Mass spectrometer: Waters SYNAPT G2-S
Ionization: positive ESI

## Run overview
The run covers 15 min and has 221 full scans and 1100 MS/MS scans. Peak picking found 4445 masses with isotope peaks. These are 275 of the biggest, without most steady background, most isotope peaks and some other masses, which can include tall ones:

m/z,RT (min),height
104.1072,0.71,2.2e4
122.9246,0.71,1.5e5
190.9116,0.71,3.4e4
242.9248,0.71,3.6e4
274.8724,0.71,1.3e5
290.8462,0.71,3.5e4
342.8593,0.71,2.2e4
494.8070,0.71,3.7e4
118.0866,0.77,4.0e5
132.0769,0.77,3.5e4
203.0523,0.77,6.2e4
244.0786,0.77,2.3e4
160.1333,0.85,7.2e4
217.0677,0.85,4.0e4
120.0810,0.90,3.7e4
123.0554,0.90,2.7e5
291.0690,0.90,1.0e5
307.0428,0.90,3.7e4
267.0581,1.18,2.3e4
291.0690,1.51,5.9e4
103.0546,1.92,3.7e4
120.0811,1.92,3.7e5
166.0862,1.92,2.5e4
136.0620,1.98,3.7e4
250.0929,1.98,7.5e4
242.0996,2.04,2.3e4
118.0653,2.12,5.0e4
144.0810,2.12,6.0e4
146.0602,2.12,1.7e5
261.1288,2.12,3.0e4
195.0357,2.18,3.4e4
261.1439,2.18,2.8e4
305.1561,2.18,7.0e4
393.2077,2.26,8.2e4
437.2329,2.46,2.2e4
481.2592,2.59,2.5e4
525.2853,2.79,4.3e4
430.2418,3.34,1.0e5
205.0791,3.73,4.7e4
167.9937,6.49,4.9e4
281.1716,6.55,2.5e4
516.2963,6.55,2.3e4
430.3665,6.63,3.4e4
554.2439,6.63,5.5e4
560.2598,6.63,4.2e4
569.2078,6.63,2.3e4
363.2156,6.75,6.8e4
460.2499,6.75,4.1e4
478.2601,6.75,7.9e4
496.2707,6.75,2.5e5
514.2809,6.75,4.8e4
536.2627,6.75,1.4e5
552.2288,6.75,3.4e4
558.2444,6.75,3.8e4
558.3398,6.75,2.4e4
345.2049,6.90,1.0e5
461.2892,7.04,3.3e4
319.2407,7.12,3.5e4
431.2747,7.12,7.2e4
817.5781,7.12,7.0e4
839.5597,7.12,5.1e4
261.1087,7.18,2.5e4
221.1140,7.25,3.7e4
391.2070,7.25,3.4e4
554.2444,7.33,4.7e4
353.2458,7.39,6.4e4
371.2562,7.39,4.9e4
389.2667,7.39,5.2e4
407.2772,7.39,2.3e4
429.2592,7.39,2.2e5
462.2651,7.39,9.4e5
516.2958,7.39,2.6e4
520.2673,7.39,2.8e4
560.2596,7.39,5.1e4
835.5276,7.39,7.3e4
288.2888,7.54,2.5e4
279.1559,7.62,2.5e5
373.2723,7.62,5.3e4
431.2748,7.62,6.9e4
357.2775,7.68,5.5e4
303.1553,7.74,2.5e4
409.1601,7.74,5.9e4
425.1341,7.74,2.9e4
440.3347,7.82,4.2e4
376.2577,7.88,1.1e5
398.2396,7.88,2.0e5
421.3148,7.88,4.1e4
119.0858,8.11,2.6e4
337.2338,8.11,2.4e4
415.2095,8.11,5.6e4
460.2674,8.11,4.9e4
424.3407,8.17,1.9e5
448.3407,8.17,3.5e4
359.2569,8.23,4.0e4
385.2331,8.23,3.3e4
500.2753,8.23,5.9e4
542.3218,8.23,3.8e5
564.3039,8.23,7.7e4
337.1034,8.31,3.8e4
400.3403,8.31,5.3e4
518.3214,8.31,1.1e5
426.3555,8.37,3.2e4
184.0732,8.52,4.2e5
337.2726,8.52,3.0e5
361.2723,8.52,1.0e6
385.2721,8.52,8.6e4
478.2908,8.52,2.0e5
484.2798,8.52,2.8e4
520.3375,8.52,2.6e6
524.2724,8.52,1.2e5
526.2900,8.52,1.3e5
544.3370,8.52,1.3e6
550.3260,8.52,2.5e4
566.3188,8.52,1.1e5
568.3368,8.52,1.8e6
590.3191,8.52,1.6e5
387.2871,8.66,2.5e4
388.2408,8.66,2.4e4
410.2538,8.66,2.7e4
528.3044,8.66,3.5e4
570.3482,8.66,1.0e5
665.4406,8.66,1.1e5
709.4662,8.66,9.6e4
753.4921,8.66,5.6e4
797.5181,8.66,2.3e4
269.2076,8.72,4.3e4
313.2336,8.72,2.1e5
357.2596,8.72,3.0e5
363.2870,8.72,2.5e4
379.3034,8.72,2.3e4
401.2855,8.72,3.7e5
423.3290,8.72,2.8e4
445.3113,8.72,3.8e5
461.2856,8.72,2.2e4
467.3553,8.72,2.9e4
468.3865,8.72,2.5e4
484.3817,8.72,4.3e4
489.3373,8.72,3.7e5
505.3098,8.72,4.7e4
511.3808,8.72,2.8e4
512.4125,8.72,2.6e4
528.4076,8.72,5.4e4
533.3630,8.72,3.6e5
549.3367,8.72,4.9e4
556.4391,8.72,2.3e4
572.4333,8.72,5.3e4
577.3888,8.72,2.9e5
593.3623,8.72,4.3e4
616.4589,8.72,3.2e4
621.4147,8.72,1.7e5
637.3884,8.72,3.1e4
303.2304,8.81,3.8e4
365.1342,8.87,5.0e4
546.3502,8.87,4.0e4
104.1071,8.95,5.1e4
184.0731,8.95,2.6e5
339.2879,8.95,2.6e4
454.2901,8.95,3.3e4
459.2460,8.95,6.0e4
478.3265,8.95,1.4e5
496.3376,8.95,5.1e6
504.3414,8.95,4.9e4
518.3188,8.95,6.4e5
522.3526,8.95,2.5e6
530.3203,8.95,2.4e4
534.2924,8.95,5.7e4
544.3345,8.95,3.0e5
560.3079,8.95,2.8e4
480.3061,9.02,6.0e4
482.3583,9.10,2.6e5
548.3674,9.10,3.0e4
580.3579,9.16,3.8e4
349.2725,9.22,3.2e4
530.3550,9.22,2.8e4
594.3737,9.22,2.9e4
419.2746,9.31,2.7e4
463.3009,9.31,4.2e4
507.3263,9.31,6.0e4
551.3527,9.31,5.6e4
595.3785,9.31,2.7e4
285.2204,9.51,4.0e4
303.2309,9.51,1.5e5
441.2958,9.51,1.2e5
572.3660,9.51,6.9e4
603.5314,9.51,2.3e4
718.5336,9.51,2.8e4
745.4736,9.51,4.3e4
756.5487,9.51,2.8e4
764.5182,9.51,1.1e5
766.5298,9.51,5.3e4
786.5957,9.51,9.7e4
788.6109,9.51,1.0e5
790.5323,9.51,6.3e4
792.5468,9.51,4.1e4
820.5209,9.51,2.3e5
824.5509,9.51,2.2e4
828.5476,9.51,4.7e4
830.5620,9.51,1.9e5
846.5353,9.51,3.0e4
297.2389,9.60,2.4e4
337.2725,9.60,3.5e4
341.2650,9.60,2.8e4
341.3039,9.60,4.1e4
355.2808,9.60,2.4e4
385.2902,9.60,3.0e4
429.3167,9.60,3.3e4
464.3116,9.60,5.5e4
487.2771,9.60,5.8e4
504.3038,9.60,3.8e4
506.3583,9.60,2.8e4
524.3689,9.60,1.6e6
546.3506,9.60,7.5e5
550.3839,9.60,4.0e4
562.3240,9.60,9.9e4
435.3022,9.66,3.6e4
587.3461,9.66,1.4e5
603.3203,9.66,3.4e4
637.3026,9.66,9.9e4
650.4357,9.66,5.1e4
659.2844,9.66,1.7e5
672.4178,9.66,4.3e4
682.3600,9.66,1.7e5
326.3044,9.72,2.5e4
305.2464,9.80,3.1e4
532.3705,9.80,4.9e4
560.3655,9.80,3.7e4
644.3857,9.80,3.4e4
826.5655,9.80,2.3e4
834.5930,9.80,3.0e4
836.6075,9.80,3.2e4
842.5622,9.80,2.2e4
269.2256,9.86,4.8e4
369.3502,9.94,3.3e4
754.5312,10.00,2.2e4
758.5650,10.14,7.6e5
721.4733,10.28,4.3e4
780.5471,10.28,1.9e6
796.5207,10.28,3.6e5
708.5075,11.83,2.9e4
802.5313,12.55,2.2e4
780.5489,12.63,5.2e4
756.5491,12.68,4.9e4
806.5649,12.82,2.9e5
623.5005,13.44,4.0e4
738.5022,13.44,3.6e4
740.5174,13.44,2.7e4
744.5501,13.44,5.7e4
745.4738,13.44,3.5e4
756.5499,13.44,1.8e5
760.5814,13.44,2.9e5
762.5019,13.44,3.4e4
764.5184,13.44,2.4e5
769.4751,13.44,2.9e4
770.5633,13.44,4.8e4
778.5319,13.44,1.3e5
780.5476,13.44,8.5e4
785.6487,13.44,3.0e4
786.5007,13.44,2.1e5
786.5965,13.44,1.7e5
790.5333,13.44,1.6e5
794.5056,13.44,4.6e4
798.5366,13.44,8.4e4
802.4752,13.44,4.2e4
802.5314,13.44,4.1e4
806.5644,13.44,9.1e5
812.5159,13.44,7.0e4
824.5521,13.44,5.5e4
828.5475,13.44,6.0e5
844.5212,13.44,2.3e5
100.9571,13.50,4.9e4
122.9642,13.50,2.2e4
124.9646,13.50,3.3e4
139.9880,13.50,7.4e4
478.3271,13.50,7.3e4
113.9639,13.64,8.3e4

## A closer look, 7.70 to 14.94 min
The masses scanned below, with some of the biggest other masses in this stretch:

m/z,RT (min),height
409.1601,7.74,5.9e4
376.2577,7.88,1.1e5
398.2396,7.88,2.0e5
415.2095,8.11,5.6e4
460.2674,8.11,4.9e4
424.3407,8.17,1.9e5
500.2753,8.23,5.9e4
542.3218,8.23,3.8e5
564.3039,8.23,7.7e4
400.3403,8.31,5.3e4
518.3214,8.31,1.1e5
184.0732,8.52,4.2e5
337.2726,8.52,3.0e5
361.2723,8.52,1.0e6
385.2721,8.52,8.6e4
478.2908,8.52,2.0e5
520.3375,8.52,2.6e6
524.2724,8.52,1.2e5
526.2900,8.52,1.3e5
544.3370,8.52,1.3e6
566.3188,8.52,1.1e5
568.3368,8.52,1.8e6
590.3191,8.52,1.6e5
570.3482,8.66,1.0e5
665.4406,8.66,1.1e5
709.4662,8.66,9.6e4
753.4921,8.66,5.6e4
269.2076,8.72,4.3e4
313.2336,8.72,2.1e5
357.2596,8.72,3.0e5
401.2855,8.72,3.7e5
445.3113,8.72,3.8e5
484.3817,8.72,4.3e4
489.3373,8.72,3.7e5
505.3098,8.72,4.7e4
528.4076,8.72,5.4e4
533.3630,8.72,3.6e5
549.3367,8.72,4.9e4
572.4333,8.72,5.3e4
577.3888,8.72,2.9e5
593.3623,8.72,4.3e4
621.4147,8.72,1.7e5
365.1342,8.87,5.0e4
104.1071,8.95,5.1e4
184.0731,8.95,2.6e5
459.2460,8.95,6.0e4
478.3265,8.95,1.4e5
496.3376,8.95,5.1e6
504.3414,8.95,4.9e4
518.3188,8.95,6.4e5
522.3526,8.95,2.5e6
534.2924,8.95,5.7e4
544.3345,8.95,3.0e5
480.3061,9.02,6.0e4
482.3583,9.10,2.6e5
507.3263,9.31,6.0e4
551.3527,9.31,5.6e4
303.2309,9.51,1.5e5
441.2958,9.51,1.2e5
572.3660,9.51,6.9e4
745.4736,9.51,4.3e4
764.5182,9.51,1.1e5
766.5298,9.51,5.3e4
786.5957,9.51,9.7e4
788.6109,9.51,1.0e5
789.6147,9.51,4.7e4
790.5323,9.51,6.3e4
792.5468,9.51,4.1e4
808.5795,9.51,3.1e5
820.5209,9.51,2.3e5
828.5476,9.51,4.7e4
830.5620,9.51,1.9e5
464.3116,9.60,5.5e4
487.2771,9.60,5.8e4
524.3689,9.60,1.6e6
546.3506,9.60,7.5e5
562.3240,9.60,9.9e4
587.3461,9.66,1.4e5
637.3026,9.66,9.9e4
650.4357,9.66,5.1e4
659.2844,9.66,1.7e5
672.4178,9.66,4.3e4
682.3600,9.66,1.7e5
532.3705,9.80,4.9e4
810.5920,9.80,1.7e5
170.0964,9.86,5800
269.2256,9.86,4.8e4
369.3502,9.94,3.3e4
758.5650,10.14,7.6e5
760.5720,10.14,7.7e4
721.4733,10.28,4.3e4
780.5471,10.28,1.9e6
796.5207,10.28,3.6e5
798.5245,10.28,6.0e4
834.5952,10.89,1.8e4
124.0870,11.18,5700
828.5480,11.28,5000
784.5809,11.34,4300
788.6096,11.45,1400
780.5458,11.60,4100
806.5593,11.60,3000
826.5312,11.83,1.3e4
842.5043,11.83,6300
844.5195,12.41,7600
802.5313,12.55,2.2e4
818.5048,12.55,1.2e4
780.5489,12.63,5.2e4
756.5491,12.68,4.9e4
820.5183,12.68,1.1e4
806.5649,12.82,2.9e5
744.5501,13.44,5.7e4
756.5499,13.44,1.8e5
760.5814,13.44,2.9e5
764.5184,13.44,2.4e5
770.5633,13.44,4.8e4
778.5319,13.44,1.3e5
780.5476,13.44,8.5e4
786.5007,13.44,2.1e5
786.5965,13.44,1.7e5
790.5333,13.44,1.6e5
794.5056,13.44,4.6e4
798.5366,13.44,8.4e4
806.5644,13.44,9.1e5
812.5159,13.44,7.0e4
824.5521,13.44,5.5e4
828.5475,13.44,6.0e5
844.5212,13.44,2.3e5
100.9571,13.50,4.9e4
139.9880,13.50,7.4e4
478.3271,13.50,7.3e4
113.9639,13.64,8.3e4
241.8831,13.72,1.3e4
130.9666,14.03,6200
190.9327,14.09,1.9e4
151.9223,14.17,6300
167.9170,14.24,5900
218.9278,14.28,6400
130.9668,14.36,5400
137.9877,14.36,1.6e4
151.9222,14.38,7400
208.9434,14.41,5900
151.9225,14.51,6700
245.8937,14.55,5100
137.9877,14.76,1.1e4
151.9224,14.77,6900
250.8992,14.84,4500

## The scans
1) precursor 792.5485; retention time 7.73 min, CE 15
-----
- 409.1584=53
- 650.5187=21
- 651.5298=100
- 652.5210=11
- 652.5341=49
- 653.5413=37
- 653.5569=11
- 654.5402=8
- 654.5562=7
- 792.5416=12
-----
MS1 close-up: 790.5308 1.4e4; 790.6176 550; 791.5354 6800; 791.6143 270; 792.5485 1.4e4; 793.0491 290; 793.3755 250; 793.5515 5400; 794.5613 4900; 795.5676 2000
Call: C45H79NO8P+; most likely C45H78NO8P as [M+H]+. No structure assigned. (p = 0.90) Likely class: Glycerophospholipids.

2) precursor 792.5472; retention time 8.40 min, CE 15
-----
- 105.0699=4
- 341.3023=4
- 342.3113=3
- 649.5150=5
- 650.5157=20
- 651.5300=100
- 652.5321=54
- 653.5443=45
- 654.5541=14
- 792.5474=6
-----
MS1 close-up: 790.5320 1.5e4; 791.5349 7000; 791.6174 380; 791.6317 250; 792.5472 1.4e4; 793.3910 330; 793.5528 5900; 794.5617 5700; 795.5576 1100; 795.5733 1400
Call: C45H79NO8P+; most likely C45H78NO8P as [M+H]+. No structure assigned. (p = 0.93) Likely class: Glycerophospholipids.

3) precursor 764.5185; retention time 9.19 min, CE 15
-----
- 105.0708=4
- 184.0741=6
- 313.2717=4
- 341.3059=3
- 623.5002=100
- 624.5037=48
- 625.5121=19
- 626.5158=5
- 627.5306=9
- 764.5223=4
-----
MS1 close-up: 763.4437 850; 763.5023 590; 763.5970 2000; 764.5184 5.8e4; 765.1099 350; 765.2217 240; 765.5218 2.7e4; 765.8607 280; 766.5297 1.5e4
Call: The ion is C43H75NO8P+.

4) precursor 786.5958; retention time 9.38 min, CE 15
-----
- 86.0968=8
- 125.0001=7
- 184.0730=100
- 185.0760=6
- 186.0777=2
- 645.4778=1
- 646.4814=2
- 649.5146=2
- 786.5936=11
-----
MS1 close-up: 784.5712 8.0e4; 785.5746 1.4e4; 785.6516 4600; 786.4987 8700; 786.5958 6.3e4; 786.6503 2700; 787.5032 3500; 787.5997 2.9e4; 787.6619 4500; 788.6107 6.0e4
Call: [M+H]+ of PC 36:2, C44H84NO8P (rule-based lipid annotation).
Annotated peaks: 86.0968 C5H12N+ | 125.0001 C2H6O4P+ | 184.0730 C5H15NO4P+ | 786.5936 C44H85NO8P+ (precursor)

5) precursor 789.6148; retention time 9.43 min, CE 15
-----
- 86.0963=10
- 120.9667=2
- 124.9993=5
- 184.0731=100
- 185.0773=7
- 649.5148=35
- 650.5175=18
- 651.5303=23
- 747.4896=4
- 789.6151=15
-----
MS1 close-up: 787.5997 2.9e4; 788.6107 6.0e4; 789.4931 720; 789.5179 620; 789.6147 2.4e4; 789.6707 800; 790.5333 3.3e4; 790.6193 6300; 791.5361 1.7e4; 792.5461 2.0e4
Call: Likely the lipid PC 36:1 (C44H86NO8P, [M+H]+). What was isolated is the M+1 isotope of that ion. (p = 0.81)

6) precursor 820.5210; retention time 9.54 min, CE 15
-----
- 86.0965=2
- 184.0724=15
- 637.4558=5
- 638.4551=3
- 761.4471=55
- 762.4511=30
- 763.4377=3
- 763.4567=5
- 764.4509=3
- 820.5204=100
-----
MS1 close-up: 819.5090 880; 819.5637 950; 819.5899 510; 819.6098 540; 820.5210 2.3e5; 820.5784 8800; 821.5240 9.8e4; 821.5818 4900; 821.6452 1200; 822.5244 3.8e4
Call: Best ion formula, uncertain: C42H81KNNaO8P+. Another ion of the same compound would help confirm this.

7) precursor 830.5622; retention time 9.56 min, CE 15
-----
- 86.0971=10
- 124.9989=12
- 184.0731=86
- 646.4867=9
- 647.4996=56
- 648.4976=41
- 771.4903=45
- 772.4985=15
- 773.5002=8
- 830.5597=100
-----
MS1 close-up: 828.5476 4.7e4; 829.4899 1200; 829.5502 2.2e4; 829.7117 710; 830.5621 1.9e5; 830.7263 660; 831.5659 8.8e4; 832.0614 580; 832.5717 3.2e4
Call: Appears at about the same time as scan 4, and together they fit one molecule, C44H84NO8P, as [M+H]+ there and [M+2Na-H]+ here. From this scan alone: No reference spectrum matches. No confident formula.

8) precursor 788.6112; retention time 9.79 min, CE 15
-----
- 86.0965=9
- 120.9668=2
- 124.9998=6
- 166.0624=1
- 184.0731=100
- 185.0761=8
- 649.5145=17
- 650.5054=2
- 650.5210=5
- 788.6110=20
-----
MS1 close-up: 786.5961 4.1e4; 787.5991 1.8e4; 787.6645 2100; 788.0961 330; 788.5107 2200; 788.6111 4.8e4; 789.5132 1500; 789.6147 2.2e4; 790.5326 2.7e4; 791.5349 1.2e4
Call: Level 3: PC 36:1 | C44H86NO8P | [M+H]+.
Annotated peaks: 86.0965 C5H12N+ | 124.9998 C2H6O4P+ | 184.0731 C5H15NO4P+ | 788.6110 C44H87NO8P+ (precursor)

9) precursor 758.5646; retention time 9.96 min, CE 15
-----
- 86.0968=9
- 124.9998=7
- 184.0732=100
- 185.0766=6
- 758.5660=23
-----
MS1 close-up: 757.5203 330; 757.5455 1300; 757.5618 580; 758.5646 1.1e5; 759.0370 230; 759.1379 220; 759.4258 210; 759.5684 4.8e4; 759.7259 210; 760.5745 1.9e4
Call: A weak lead: PC 34:2, C42H80NO8P, [M+H]+. (p = 0.54).
Annotated peaks: 86.0968 C5H12N+ | 124.9998 C2H6O4P+ | 184.0732 C5H15NO4P+ | 758.5660 C42H81NO8P+ (precursor)

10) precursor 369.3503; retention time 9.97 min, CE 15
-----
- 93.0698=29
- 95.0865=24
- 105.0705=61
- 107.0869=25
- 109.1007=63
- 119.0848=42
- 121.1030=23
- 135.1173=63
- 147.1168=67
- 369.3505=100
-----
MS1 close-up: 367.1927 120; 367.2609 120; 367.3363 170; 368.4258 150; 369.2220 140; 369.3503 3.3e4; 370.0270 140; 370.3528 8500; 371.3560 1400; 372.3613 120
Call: The ion is C27H45+. (p = 0.97).
Ranked candidates for C27H48O2 [M+H-2H2O]+: CC(C)CCCC(C)C1CCC2C1(C)CCC1C3(C)CCC(O)CC3CCC12O 7% | 5beta-cholestane-3alpha,7alpha-diol, CC(C)CCCC(C)C1CCC2C3C(O)CC4CC(O)CCC4(C)C3CCC12C 5% | none of these 88%
Annotated peaks: 93.0698 C7H9+ | 95.0865 C7H11+ | 105.0705 C8H9+ | 109.1007 C8H13+ | 119.0848 C9H11+ | 135.1173 C10H15+ | 147.1168 C11H15+ | 369.3505 C27H45+ (precursor)

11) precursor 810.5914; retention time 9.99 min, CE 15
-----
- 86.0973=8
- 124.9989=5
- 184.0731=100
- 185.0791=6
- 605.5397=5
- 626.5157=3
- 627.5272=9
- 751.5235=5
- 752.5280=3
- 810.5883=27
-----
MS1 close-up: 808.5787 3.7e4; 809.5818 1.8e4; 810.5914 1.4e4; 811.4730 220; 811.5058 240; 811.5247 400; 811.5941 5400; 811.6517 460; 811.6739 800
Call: C46H85NO8P+; most likely C46H84NO8P as [M+H]+. No structure assigned. (p = 0.89). Likely class: Glycerophospholipids.
Annotated peaks: 86.0973 C5H12N+ | 184.0731 C5H15NO4P+

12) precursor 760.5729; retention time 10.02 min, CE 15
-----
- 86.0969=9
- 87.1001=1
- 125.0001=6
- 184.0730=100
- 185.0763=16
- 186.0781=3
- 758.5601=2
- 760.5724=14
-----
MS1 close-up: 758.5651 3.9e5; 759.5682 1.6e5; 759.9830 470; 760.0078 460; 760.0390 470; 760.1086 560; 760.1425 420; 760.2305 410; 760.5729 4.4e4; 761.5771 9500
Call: A weak lead: PC 34:2, C42H80NO8P, [M+H]+. What was isolated is the M+2 isotope of that ion. (p = 0.50)

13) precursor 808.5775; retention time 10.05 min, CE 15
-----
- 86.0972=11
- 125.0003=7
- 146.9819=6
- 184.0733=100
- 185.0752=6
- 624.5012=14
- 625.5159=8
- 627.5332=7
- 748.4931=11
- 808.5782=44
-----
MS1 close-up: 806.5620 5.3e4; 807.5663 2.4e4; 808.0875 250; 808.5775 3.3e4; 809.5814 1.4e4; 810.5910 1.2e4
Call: This mass peaks at the same time as that of scan 4, and together they fit one molecule, C44H84NO8P, as [M+H]+ there and [M+Na]+ here. From this scan alone: A weak lead: PC 38:5, C46H82NO8P, [M+H]+. (p = 0.54).
Annotated peaks: 86.0972 C5H12N+ | 125.0003 C2H6O4P+ | 184.0733 C5H15NO4P+ | 624.5012 C40H66NO4+ | 625.5159 C34H74O7P+ (C12H9NO lost) | 627.5332 C41H71O4+ (C5H12NO4P lost) | 808.5782 C46H83NO8P+ (precursor)

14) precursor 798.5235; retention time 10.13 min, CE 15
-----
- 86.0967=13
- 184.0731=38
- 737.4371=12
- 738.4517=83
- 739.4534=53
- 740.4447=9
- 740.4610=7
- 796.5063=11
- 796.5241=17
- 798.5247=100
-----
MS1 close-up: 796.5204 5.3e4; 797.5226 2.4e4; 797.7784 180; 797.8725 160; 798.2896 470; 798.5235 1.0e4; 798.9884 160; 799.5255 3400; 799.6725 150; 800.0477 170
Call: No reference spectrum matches. No confident formula. Mass differences fit C3H9N to 739.4534.

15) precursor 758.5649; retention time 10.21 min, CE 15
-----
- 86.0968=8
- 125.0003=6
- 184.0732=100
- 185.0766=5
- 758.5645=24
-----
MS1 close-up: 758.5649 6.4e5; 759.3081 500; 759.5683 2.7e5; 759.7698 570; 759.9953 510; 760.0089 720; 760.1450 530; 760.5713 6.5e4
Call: A weak lead: PC 34:2, C42H80NO8P, [M+H]+. (p = 0.54).
Annotated peaks: 86.0968 C5H12N+ | 125.0003 C2H6O4P+ | 184.0732 C5H15NO4P+ | 758.5645 C42H81NO8P+ (precursor)

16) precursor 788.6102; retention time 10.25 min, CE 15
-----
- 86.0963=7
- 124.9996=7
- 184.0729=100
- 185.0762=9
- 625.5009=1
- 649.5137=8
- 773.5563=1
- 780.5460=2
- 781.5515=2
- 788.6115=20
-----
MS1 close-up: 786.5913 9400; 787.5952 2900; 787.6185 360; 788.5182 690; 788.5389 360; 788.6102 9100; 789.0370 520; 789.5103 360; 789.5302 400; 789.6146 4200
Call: Level 3: PC 36:1 | C44H86NO8P | [M+H]+.
Annotated peaks: 86.0963 C5H12N+ | 124.9996 C2H6O4P+ | 184.0729 C5H15NO4P+ | 788.6115 C44H87NO8P+ (precursor)

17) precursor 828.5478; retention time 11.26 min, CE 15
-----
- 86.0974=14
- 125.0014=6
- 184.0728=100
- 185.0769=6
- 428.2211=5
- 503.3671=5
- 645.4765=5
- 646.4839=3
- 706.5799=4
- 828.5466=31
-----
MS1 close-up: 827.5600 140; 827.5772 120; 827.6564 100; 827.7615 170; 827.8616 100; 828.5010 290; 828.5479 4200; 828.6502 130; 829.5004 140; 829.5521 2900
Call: Level 3: PC 40:9 | C48H78NO8P | [M+H]+.
Annotated peaks: 86.0974 C5H12N+ | 184.0728 C5H15NO4P+ | 503.3671 C31H52O3P+ | 828.5466 C48H79NO8P+ (precursor)

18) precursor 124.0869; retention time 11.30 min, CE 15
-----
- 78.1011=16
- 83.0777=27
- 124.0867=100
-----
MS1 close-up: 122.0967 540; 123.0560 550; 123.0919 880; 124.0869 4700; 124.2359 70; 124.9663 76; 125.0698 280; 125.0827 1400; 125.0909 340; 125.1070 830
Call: Best ion formula, uncertain: C6H10N3+. A better scan would help confirm this.

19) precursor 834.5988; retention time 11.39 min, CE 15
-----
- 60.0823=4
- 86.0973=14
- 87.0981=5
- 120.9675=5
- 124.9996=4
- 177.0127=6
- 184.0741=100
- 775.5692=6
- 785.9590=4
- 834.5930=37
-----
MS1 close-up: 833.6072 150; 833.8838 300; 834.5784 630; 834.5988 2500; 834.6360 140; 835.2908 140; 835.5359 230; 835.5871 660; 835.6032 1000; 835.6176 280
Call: Lipid PC 40:6 (C48H84NO8P, [M+H]+); chains and positions are not fixed. A better scan would help confirm this. (p = 0.91).
Annotated peaks: 86.0973 C5H12N+ | 124.9996 C2H6O4P+ | 184.0741 C5H15NO4P+ | 834.5930 C48H85NO8P+ (precursor)

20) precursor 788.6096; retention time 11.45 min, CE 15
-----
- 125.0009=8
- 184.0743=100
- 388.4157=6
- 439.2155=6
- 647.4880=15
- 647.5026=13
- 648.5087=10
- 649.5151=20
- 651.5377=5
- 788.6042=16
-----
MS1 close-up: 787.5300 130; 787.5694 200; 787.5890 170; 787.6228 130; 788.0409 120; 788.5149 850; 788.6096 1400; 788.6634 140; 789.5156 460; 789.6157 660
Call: Likely the lipid PC 36:1 (C44H86NO8P, [M+H]+). (p = 0.76) The spectrum may be mixed.
Annotated peaks: 125.0009 C2H6O4P+ | 184.0743 C5H15NO4P+ | 647.5026 C36H72O7P+ (C8H15NO lost) | 649.5151 C36H74O7P+ (C8H13NO lost) | 651.5377 C43H71O4+

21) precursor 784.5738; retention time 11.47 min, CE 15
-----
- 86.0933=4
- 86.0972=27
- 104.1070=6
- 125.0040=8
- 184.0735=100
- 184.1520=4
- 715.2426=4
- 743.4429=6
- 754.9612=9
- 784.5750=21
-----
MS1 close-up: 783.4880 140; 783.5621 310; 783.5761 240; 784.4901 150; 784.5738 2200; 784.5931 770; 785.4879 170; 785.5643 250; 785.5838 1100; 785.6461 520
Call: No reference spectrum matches. No confident formula.

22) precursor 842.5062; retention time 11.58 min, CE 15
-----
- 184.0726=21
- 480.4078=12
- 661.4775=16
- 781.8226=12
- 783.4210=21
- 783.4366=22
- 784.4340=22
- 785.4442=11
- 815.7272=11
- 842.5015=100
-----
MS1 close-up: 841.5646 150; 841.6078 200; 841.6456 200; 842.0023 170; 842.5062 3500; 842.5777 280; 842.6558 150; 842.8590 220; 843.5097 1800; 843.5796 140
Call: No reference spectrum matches. No confident formula. Mass differences fit C3H9N to 783.4366.

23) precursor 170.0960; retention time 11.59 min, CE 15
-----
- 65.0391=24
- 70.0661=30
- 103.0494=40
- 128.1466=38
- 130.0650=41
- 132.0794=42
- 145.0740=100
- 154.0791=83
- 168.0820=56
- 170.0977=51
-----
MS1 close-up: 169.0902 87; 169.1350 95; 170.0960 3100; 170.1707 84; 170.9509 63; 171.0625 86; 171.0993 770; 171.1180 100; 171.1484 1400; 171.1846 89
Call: The ion is C12H12N+. A better scan would help confirm this.

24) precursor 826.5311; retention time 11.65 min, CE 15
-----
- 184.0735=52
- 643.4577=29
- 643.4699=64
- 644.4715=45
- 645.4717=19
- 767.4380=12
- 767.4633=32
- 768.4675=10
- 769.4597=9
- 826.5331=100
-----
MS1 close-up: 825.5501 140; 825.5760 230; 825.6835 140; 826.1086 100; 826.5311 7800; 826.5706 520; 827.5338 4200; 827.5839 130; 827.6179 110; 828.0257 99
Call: Best ion formula, uncertain: C46H78NNaO8P+. (p = 0.59). Likely class: Glycerophospholipids.
Annotated peaks: 767.4633 C43H69NaO8P+ (C3H9N lost) | 826.5331 C46H78NNaO8P+ (precursor)

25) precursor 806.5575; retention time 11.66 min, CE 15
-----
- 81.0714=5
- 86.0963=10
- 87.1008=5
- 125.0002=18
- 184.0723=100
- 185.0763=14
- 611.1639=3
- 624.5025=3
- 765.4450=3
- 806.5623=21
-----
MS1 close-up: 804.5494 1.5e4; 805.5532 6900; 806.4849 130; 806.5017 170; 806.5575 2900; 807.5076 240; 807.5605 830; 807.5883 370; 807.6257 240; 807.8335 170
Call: Best ion formula, uncertain: C46H79NO8P+. What was isolated is the M+2 isotope of that ion.

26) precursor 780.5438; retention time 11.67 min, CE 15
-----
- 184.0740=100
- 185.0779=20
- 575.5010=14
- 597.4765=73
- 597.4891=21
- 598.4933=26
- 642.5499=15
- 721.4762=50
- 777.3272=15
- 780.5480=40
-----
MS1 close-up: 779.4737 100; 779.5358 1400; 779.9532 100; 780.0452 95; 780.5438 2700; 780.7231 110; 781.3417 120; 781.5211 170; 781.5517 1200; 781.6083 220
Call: Best ion formula, uncertain: C42H80NNaO8P+. A better scan would help confirm this. (p = 0.77).
Annotated peaks: 575.5010 C35H68NaO4+ | 598.4933 C33H70NNaO4P+ (C9H10O4 lost) | 721.4762 C39H71NaO8P+ (C3H9N lost) | 780.5480 C42H80NNaO8P+ (precursor)

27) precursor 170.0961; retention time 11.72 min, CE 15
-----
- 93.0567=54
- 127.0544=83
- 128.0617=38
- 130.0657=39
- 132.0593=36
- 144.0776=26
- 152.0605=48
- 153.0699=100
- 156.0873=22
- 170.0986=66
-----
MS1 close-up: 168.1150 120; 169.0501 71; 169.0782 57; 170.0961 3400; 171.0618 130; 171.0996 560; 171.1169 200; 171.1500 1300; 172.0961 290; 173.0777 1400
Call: The ion is C12H12N+. (p = 0.94).
Annotated peaks: 93.0567 C6H7N+• | 127.0544 C10H7+ (C2H5N lost) | 128.0617 C10H8+• | 130.0657 C9H8N+ (C3H4 lost) | 153.0699 C12H9+ (NH3 lost) | 170.0986 C12H12N+ (precursor)

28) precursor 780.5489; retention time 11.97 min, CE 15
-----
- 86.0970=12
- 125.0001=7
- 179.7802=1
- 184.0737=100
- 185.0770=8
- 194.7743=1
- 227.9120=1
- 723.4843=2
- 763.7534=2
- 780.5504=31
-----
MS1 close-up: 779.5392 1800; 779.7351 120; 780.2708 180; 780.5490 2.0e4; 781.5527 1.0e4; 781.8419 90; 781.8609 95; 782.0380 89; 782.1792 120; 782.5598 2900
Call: Fragments are those of a phosphatidylcholine. Mass fits PC 36:5, C44H78NO8P, as [M+H]+.
Annotated peaks: 86.0970 C5H12N+ | 125.0001 C2H6O4P+ | 184.0737 C5H15NO4P+ | 780.5504 C44H79NO8P+ (precursor)

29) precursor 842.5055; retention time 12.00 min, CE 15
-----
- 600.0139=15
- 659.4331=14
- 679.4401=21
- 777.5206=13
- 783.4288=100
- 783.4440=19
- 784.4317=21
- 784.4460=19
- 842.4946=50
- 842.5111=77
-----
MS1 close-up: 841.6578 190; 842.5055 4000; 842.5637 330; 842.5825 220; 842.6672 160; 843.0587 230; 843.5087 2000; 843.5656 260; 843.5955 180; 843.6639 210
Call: The ion is C46H78KNO8P+. Another ion of the same compound would help confirm this.

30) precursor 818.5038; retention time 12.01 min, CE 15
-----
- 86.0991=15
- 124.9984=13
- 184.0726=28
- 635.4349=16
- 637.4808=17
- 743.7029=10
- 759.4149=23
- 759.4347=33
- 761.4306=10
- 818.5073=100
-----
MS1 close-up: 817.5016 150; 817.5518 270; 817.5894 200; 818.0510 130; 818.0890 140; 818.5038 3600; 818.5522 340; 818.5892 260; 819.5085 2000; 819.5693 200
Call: Comes out with scan 28, and the two masses fit one molecule, C44H78NO8P, as [M+H]+ there and [M+K]+ here. So this ion is probably C44H78KNO8P+.

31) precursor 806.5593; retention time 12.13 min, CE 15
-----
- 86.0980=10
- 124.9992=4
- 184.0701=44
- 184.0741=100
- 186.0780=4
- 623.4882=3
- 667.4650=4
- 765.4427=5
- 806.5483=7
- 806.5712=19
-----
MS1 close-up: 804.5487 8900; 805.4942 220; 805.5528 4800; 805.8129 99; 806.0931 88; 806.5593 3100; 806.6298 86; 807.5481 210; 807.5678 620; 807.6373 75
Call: Likely the lipid PC 38:7 (C46H78NO8P, [M+H]+). What was isolated is the M+2 isotope of that ion. (p = 0.87)

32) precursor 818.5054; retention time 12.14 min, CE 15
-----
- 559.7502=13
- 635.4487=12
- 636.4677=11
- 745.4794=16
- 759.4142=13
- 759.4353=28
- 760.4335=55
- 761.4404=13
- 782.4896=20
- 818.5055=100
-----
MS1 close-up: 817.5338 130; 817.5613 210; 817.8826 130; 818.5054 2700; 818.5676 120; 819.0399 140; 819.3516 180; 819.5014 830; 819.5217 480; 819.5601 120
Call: Comes out with scan 28, and the two masses fit one molecule, C44H78NO8P, as [M+H]+ there and [M+K]+ here. From this scan alone: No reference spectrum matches. No confident formula. Mass differences fit 2 H2O to 782.4896, C3H9N to 759.4353.

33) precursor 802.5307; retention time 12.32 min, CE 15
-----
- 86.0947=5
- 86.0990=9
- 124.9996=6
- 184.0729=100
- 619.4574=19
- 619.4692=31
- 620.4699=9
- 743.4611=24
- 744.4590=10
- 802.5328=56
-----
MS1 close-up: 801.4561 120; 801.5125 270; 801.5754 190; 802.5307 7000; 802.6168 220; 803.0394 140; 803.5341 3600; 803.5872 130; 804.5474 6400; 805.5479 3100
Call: This mass peaks at the same time as that of scan 28, and together they fit one molecule, C44H78NO8P, as [M+H]+ there and [M+Na]+ here. So this ion is probably C44H78NNaO8P+.
Annotated peaks: 743.4611 C41H69NaO8P+ (C3H9N lost) | 744.4590 C40H68NNaO8P+ (C4H10 lost) | 802.5328 C44H78NNaO8P+ (precursor)

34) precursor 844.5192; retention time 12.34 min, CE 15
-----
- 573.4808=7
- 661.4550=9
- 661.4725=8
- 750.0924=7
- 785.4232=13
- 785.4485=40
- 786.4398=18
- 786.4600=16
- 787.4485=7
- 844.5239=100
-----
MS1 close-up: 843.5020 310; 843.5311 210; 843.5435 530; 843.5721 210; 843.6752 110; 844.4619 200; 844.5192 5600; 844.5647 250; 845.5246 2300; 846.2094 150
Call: Best ion formula, uncertain: C46H80KNO8P+. Another ion of the same compound would help confirm this.

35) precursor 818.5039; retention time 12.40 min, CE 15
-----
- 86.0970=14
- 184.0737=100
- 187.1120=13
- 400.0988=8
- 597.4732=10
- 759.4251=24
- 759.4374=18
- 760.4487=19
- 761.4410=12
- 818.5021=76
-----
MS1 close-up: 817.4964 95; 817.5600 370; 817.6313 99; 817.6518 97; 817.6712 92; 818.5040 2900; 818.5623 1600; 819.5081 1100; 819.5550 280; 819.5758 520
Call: This mass peaks at the same time as that of scan 28, and the two masses fit one molecule, C44H78NO8P, as [M+H]+ there and [M+K]+ here. Without that clue: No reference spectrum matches. No confident formula. Mass differences fit C3H9N to 759.4374.

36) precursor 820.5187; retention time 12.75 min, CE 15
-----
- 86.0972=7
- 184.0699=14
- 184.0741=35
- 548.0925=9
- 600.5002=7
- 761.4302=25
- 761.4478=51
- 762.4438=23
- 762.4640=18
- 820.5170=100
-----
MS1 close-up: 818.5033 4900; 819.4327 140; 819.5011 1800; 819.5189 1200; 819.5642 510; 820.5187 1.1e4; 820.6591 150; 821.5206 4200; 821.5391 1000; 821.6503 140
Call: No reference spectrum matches. No confident formula.

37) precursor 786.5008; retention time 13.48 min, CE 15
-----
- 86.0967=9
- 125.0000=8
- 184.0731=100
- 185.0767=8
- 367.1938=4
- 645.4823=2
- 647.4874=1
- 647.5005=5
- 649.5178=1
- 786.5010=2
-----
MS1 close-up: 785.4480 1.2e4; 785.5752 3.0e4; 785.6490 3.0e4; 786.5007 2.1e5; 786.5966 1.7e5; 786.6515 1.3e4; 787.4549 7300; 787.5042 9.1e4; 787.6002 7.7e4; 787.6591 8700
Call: The ion is C43H74NNaO8P+. (p = 0.93) Likely class: Glycerophospholipids. A better scan would help confirm this. The spectrum may be mixed.
Annotated peaks: 86.0967 C5H12N+ | 786.5010 C43H74NNaO8P+ (precursor)

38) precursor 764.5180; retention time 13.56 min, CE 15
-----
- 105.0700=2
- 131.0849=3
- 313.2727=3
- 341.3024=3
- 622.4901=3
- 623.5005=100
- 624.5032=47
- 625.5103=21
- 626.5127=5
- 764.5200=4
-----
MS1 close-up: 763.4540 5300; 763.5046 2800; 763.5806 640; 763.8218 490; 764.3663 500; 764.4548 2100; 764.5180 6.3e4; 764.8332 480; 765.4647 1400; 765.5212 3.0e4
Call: Elutes with scan 37, and the two masses fit one molecule, C43H74NO8P, as [M+Na]+ there and [M+H]+ here. Lipid: PE 38:6 (C43H74NO8P, [M+H]+).

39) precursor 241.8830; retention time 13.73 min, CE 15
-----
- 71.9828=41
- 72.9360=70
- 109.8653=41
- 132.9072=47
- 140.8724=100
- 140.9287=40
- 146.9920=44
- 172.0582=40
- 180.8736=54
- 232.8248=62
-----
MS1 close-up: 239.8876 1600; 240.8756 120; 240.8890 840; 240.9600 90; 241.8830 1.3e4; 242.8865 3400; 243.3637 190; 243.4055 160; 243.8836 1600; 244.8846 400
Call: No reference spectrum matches. No confident formula.

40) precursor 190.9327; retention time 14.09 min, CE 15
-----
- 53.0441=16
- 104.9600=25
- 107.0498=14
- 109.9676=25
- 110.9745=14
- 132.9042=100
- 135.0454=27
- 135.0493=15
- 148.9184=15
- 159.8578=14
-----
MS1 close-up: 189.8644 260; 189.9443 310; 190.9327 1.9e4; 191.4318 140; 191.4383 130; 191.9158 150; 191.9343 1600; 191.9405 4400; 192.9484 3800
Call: Reads as inorganic or metal-containing ion. A better scan would help confirm this. (p = 0.78)

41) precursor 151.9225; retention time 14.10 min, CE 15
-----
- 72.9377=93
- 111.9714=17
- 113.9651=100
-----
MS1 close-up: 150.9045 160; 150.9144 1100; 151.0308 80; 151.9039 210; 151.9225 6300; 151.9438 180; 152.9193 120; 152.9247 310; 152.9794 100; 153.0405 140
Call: Reads as inorganic or metal-containing ion. A better scan would help confirm this. (p = 0.78)

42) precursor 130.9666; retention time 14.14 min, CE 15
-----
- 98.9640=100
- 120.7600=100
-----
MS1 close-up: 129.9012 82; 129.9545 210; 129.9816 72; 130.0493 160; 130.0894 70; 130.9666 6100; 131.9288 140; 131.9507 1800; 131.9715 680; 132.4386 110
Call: Reads as inorganic or metal-containing ion. A better scan would help confirm this. (p = 0.78)

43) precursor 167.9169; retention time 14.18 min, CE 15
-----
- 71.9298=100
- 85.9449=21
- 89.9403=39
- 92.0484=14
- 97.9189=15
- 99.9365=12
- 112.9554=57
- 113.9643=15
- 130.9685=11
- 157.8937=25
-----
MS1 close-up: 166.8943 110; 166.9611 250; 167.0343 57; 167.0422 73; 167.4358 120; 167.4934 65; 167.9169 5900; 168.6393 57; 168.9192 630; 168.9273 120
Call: Reads as inorganic or metal-containing ion. (p = 0.80)

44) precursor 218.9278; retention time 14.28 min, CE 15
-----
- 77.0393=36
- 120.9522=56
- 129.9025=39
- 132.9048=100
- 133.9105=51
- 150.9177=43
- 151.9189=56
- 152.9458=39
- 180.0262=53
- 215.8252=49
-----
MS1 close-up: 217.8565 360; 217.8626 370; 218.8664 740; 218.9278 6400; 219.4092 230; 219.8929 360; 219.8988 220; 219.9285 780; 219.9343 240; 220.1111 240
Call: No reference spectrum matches. No confident formula. Mass differences fit H3PO4 to 120.9522.

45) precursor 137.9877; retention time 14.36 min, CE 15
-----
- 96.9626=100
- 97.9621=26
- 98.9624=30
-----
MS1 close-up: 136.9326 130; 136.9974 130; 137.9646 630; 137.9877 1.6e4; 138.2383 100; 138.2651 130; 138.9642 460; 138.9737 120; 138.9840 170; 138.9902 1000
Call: Reads as inorganic or metal-containing ion. (p = 0.80)

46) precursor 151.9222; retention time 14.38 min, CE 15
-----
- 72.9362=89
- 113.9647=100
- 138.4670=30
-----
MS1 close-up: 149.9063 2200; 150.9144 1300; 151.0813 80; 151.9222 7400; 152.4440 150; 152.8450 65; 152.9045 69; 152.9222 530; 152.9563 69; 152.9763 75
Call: Reads as inorganic or metal-containing ion. A better scan would help confirm this. (p = 0.76)

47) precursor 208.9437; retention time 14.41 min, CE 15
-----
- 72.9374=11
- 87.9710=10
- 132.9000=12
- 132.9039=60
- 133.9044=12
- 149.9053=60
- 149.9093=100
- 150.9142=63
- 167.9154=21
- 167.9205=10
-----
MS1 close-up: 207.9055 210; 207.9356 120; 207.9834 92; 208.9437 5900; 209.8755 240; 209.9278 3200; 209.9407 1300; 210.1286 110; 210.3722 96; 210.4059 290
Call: Reads as inorganic or metal-containing ion. A better scan would help confirm this. (p = 0.78)

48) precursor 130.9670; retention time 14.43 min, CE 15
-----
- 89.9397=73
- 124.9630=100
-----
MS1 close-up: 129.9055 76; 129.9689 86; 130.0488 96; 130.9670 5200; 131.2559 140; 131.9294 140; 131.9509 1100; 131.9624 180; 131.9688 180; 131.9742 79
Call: Reads as inorganic or metal-containing ion. (p = 0.80)

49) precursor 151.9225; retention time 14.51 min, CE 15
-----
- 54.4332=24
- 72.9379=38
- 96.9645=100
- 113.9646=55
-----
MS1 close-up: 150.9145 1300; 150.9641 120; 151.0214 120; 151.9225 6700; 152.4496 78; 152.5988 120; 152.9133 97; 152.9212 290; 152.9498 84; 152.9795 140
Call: Reads as inorganic or metal-containing ion. A better scan would help confirm this. (p = 0.78)

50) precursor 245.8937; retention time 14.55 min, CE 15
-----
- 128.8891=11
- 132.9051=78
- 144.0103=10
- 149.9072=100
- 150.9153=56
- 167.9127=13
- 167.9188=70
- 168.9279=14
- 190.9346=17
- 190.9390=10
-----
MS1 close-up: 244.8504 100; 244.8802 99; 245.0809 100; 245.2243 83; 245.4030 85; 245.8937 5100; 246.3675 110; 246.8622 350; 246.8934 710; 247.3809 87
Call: Reads as inorganic or metal-containing ion. (p = 0.80)

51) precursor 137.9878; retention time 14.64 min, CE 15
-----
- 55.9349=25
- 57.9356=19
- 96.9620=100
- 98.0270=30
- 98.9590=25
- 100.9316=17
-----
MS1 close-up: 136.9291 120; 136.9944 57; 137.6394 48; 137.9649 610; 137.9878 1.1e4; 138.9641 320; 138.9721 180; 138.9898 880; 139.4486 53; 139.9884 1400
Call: Reads as inorganic or metal-containing ion. A better scan would help confirm this. (p = 0.78)

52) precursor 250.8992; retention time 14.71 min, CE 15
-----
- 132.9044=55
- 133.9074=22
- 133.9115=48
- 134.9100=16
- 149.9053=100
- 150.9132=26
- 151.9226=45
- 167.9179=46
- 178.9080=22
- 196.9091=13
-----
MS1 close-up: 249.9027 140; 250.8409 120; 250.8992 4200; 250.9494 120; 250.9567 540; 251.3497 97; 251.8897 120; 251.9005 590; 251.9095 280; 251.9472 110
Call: Reads as inorganic or metal-containing ion. A better scan would help confirm this. (p = 0.78)

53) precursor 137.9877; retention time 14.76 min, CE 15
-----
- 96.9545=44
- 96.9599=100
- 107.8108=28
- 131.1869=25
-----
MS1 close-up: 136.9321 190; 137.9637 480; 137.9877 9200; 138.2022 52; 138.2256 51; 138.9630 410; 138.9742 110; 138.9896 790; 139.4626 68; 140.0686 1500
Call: Reads as inorganic or metal-containing ion. A better scan would help confirm this. (p = 0.78)

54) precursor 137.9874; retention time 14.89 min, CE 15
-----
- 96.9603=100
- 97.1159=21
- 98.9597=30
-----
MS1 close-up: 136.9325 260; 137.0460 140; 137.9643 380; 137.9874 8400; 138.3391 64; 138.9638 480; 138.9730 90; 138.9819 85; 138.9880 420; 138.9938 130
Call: Reads as inorganic or metal-containing ion. A better scan would help confirm this. (p = 0.78)

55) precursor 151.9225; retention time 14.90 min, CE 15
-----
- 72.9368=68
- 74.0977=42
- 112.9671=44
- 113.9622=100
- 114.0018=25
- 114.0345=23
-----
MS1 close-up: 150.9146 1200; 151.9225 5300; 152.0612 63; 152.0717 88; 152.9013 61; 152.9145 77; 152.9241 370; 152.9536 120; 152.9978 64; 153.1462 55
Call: Reads as inorganic or metal-containing ion. (p = 0.80)

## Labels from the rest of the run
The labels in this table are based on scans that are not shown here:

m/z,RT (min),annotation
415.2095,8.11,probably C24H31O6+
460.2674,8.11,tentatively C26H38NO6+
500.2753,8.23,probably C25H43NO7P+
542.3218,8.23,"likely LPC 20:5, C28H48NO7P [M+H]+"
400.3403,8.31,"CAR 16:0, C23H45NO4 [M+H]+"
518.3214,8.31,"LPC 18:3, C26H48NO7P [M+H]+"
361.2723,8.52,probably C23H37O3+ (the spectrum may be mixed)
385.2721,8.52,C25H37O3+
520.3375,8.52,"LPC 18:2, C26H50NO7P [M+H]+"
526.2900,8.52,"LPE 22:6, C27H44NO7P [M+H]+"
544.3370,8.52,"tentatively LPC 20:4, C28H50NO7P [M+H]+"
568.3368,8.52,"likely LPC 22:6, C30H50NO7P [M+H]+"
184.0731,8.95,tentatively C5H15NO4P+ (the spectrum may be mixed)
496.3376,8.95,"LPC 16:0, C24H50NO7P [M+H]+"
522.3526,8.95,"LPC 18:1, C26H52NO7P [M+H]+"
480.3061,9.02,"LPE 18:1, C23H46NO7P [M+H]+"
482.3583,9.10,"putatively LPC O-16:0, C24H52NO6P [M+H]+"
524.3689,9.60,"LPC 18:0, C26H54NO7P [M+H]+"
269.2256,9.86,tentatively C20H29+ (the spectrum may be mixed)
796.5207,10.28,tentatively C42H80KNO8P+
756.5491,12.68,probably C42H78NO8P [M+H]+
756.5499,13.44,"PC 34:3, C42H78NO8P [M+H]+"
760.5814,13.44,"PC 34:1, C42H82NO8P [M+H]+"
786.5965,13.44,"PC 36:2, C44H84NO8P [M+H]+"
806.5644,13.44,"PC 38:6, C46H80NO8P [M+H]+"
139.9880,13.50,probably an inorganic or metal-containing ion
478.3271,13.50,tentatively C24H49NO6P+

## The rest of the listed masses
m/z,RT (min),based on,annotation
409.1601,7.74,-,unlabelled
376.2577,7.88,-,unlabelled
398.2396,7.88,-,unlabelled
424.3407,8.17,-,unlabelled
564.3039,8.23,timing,probably [M+Na]+ of the molecule that gives 542.3218 (likely LPC 20:5)
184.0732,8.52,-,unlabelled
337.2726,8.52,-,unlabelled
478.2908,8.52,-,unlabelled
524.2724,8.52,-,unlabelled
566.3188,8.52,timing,probably [M+Na]+ of the molecule that gives 544.3370 (tentatively LPC 20:4)
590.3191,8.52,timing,probably [M+Na]+ of the molecule that gives 568.3368 (likely LPC 22:6)
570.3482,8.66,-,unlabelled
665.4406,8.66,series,"probably an ethoxylated polymer, in a series 44.026 Da apart in neutral mass"
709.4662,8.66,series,"probably an ethoxylated polymer, in a series 44.026 Da apart in neutral mass"
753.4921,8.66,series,"probably an ethoxylated polymer, in a series 44.026 Da apart in neutral mass"
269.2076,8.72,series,"probably an ethoxylated polymer, in a series 44.026 Da apart in neutral mass"
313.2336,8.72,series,"probably an ethoxylated polymer, in a series 44.026 Da apart in neutral mass"
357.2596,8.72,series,"probably an ethoxylated polymer, in a series 44.026 Da apart in neutral mass"
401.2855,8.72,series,"probably an ethoxylated polymer, in a series 44.026 Da apart in neutral mass"
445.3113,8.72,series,"probably an ethoxylated polymer, in a series 44.026 Da apart in neutral mass"
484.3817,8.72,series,"probably an ethoxylated polymer, in a series 44.026 Da apart in neutral mass"
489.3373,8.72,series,"probably an ethoxylated polymer, in a series 44.026 Da apart in neutral mass"
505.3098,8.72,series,"probably an ethoxylated polymer, in a series 44.026 Da apart in neutral mass"
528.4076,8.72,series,"probably an ethoxylated polymer, in a series 44.026 Da apart in neutral mass"
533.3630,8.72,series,"probably an ethoxylated polymer, in a series 44.026 Da apart in neutral mass"
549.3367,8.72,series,"probably an ethoxylated polymer, in a series 44.026 Da apart in neutral mass"
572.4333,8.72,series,"probably an ethoxylated polymer, in a series 44.026 Da apart in neutral mass"
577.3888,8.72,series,"probably an ethoxylated polymer, in a series 44.026 Da apart in neutral mass"
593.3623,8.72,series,"probably an ethoxylated polymer, in a series 44.026 Da apart in neutral mass"
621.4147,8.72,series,"probably an ethoxylated polymer, in a series 44.026 Da apart in neutral mass"
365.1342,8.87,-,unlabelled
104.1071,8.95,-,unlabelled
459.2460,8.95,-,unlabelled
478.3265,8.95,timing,probably [M+H-H2O]+ of the molecule that gives 496.3376 (LPC 16:0)
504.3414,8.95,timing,probably [M+H-H2O]+ of the molecule that gives 522.3526 (LPC 18:1)
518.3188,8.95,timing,probably [M+Na]+ of the molecule that gives 496.3376 (LPC 16:0)
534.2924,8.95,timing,probably [M+K]+ of the molecule that gives 496.3376 (LPC 16:0)
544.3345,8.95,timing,probably [M+Na]+ of the molecule that gives 522.3526 (LPC 18:1)
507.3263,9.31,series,"probably an ethoxylated polymer, in a series 44.026 Da apart in neutral mass"
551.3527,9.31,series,"probably an ethoxylated polymer, in a series 44.026 Da apart in neutral mass"
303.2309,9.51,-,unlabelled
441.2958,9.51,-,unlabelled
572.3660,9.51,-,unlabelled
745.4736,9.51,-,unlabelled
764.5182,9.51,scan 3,probably C43H75NO8P+
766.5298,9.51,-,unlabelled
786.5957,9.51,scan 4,"PC 36:2, C44H84NO8P [M+H]+"
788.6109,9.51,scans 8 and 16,"PC 36:1, C44H86NO8P [M+H]+"
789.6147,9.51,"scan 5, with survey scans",probably an isotope peak of 788.6109
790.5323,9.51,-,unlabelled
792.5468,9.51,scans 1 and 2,probably C45H78NO8P [M+H]+
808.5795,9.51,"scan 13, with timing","tentatively PC 38:5, C46H82NO8P [M+H]+, though it may just be [M+Na]+ of the molecule that gives 786.5957 (PC 36:2)"
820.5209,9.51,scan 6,tentatively C42H81KNNaO8P+
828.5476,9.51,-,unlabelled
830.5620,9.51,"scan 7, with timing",probably [M+2Na-H]+ of the molecule that gives 786.5957 (PC 36:2)
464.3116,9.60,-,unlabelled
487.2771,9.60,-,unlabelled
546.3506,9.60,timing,probably [M+Na]+ of the molecule that gives 524.3689 (LPC 18:0)
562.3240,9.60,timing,probably [M+K]+ of the molecule that gives 524.3689 (LPC 18:0)
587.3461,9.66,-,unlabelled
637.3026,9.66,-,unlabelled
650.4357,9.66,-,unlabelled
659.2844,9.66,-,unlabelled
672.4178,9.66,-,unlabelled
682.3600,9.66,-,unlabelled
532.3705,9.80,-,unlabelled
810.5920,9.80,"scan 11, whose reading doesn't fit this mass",unlabelled
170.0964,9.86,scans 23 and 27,probably C12H12N+
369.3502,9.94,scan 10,C27H45+
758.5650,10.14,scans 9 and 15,"tentatively PC 34:2, C42H80NO8P [M+H]+"
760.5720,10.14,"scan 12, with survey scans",probably an isotope peak of 758.5650
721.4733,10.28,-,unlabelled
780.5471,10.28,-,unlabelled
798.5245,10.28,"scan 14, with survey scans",probably an isotope peak of 796.5207
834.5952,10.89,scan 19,"likely PC 40:6, C48H84NO8P [M+H]+"
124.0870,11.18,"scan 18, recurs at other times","tentatively C6H10N3+ (perhaps background, or a peak's tail)"
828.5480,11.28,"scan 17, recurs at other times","PC 40:9, C48H78NO8P [M+H]+ (perhaps background, or a peak's tail)"
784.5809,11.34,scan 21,unlabelled
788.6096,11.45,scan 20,"likely PC 36:1, C44H86NO8P [M+H]+ (the spectrum may be mixed)"
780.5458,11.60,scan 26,tentatively C42H80NNaO8P+
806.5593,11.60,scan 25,perhaps an isotope peak of C46H79NO8P+
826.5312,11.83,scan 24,tentatively C46H78NNaO8P+
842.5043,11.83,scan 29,probably C46H78KNO8P+
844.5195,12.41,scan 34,tentatively C46H80KNO8P+
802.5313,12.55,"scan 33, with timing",probably [M+Na]+ of the molecule that gives 780.5489 (PC 36:5)
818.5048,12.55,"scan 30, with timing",probably [M+K]+ of the molecule that gives 780.5489 (PC 36:5)
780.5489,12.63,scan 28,"PC 36:5, C44H78NO8P [M+H]+"
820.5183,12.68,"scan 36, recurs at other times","unlabelled (perhaps background, or a peak's tail)"
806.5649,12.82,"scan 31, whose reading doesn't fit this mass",unlabelled
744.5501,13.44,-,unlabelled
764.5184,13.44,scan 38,"PE 38:6, C43H74NO8P [M+H]+"
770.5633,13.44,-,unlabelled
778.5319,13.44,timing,probably [M+Na]+ of the molecule that gives 756.5499 (PC 34:3)
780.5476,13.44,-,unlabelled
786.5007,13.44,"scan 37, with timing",probably [M+Na]+ of the molecule that gives 764.5184 (PE 38:6)
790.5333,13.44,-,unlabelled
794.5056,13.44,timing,probably [M+K]+ of the molecule that gives 756.5499 (PC 34:3)
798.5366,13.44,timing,probably [M+K]+ of the molecule that gives 760.5814 (PC 34:1)
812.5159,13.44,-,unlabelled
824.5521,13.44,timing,probably [M+K]+ of the molecule that gives 786.5965 (PC 36:2)
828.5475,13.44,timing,probably [M+Na]+ of the molecule that gives 806.5644 (PC 38:6)
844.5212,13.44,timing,probably [M+K]+ of the molecule that gives 806.5644 (PC 38:6)
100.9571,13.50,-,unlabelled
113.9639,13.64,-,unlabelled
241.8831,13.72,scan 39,unlabelled
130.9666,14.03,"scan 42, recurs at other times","probably an inorganic or metal-containing ion (perhaps background, or a peak's tail)"
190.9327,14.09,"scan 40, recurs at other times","probably an inorganic or metal-containing ion (perhaps background, or a peak's tail)"
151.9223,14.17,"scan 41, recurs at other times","probably an inorganic or metal-containing ion (perhaps background, or a peak's tail)"
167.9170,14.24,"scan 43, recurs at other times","probably an inorganic or metal-containing ion (perhaps background, or a peak's tail)"
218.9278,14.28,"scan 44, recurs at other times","unlabelled (perhaps background, or a peak's tail)"
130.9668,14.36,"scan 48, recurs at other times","probably an inorganic or metal-containing ion (perhaps background, or a peak's tail)"
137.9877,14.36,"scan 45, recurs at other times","probably an inorganic or metal-containing ion (perhaps background, or a peak's tail)"
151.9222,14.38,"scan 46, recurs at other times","probably an inorganic or metal-containing ion (perhaps background, or a peak's tail)"
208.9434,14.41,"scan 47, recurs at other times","probably an inorganic or metal-containing ion (perhaps background, or a peak's tail)"
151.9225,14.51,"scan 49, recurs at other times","probably an inorganic or metal-containing ion (perhaps background, or a peak's tail)"
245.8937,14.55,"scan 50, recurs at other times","probably an inorganic or metal-containing ion (perhaps background, or a peak's tail)"
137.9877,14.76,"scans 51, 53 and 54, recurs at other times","probably an inorganic or metal-containing ion (perhaps background, or a peak's tail)"
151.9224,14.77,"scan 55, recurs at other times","probably an inorganic or metal-containing ion (perhaps background, or a peak's tail)"
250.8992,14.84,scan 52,probably an inorganic or metal-containing ion

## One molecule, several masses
- At 8.23 min, 2 masses probably come from one molecule, likely LPC 20:5 (C28H48NO7P): 542.3218 [M+H]+ and 564.3039 [M+Na]+.
- At 8.52 min, 2 masses probably come from one molecule, likely LPC 22:6 (C30H50NO7P): 568.3368 [M+H]+ and 590.3191 [M+Na]+.
- At 8.52 min, 2 masses probably come from one molecule, tentatively LPC 20:4 (C28H50NO7P): 544.3370 [M+H]+ and 566.3188 [M+Na]+.
- At 8.95 min, 4 masses probably come from one molecule, LPC 16:0 (C24H50NO7P): 496.3376 [M+H]+, 518.3188 [M+Na]+, 534.2924 [M+K]+ and 478.3265 [M+H-H2O]+.
- At 8.95 min, 3 masses probably come from one molecule, LPC 18:1 (C26H52NO7P): 522.3526 [M+H]+, 544.3345 [M+Na]+ and 504.3414 [M+H-H2O]+.
- At 9.51 min, 2 masses probably come from one molecule, PC 36:2 (C44H84NO8P): 786.5957 [M+H]+ and 830.5620 [M+2Na-H]+.
- At 9.60 min, 3 masses probably come from one molecule, LPC 18:0 (C26H54NO7P): 524.3689 [M+H]+, 546.3506 [M+Na]+ and 562.3240 [M+K]+.
- At 12.63 min, 3 masses probably come from one molecule, PC 36:5 (C44H78NO8P): 780.5489 [M+H]+, 802.5313 [M+Na]+ and 818.5048 [M+K]+.
- At 13.44 min, 2 masses probably come from one molecule, PE 38:6 (C43H74NO8P): 764.5184 [M+H]+ and 786.5007 [M+Na]+.
- At 13.44 min, 3 masses probably come from one molecule, PC 38:6 (C46H80NO8P): 806.5644 [M+H]+, 828.5475 [M+Na]+ and 844.5212 [M+K]+.
- At 13.44 min, 2 masses probably come from one molecule, PC 34:1 (C42H82NO8P): 760.5814 [M+H]+ and 798.5366 [M+K]+.
- At 13.44 min, 3 masses probably come from one molecule, PC 34:3 (C42H78NO8P): 756.5499 [M+H]+, 778.5319 [M+Na]+ and 794.5056 [M+K]+.
- At 13.44 min, 2 masses probably come from one molecule, PC 36:2 (C44H84NO8P): 786.5965 [M+H]+ and 824.5521 [M+K]+.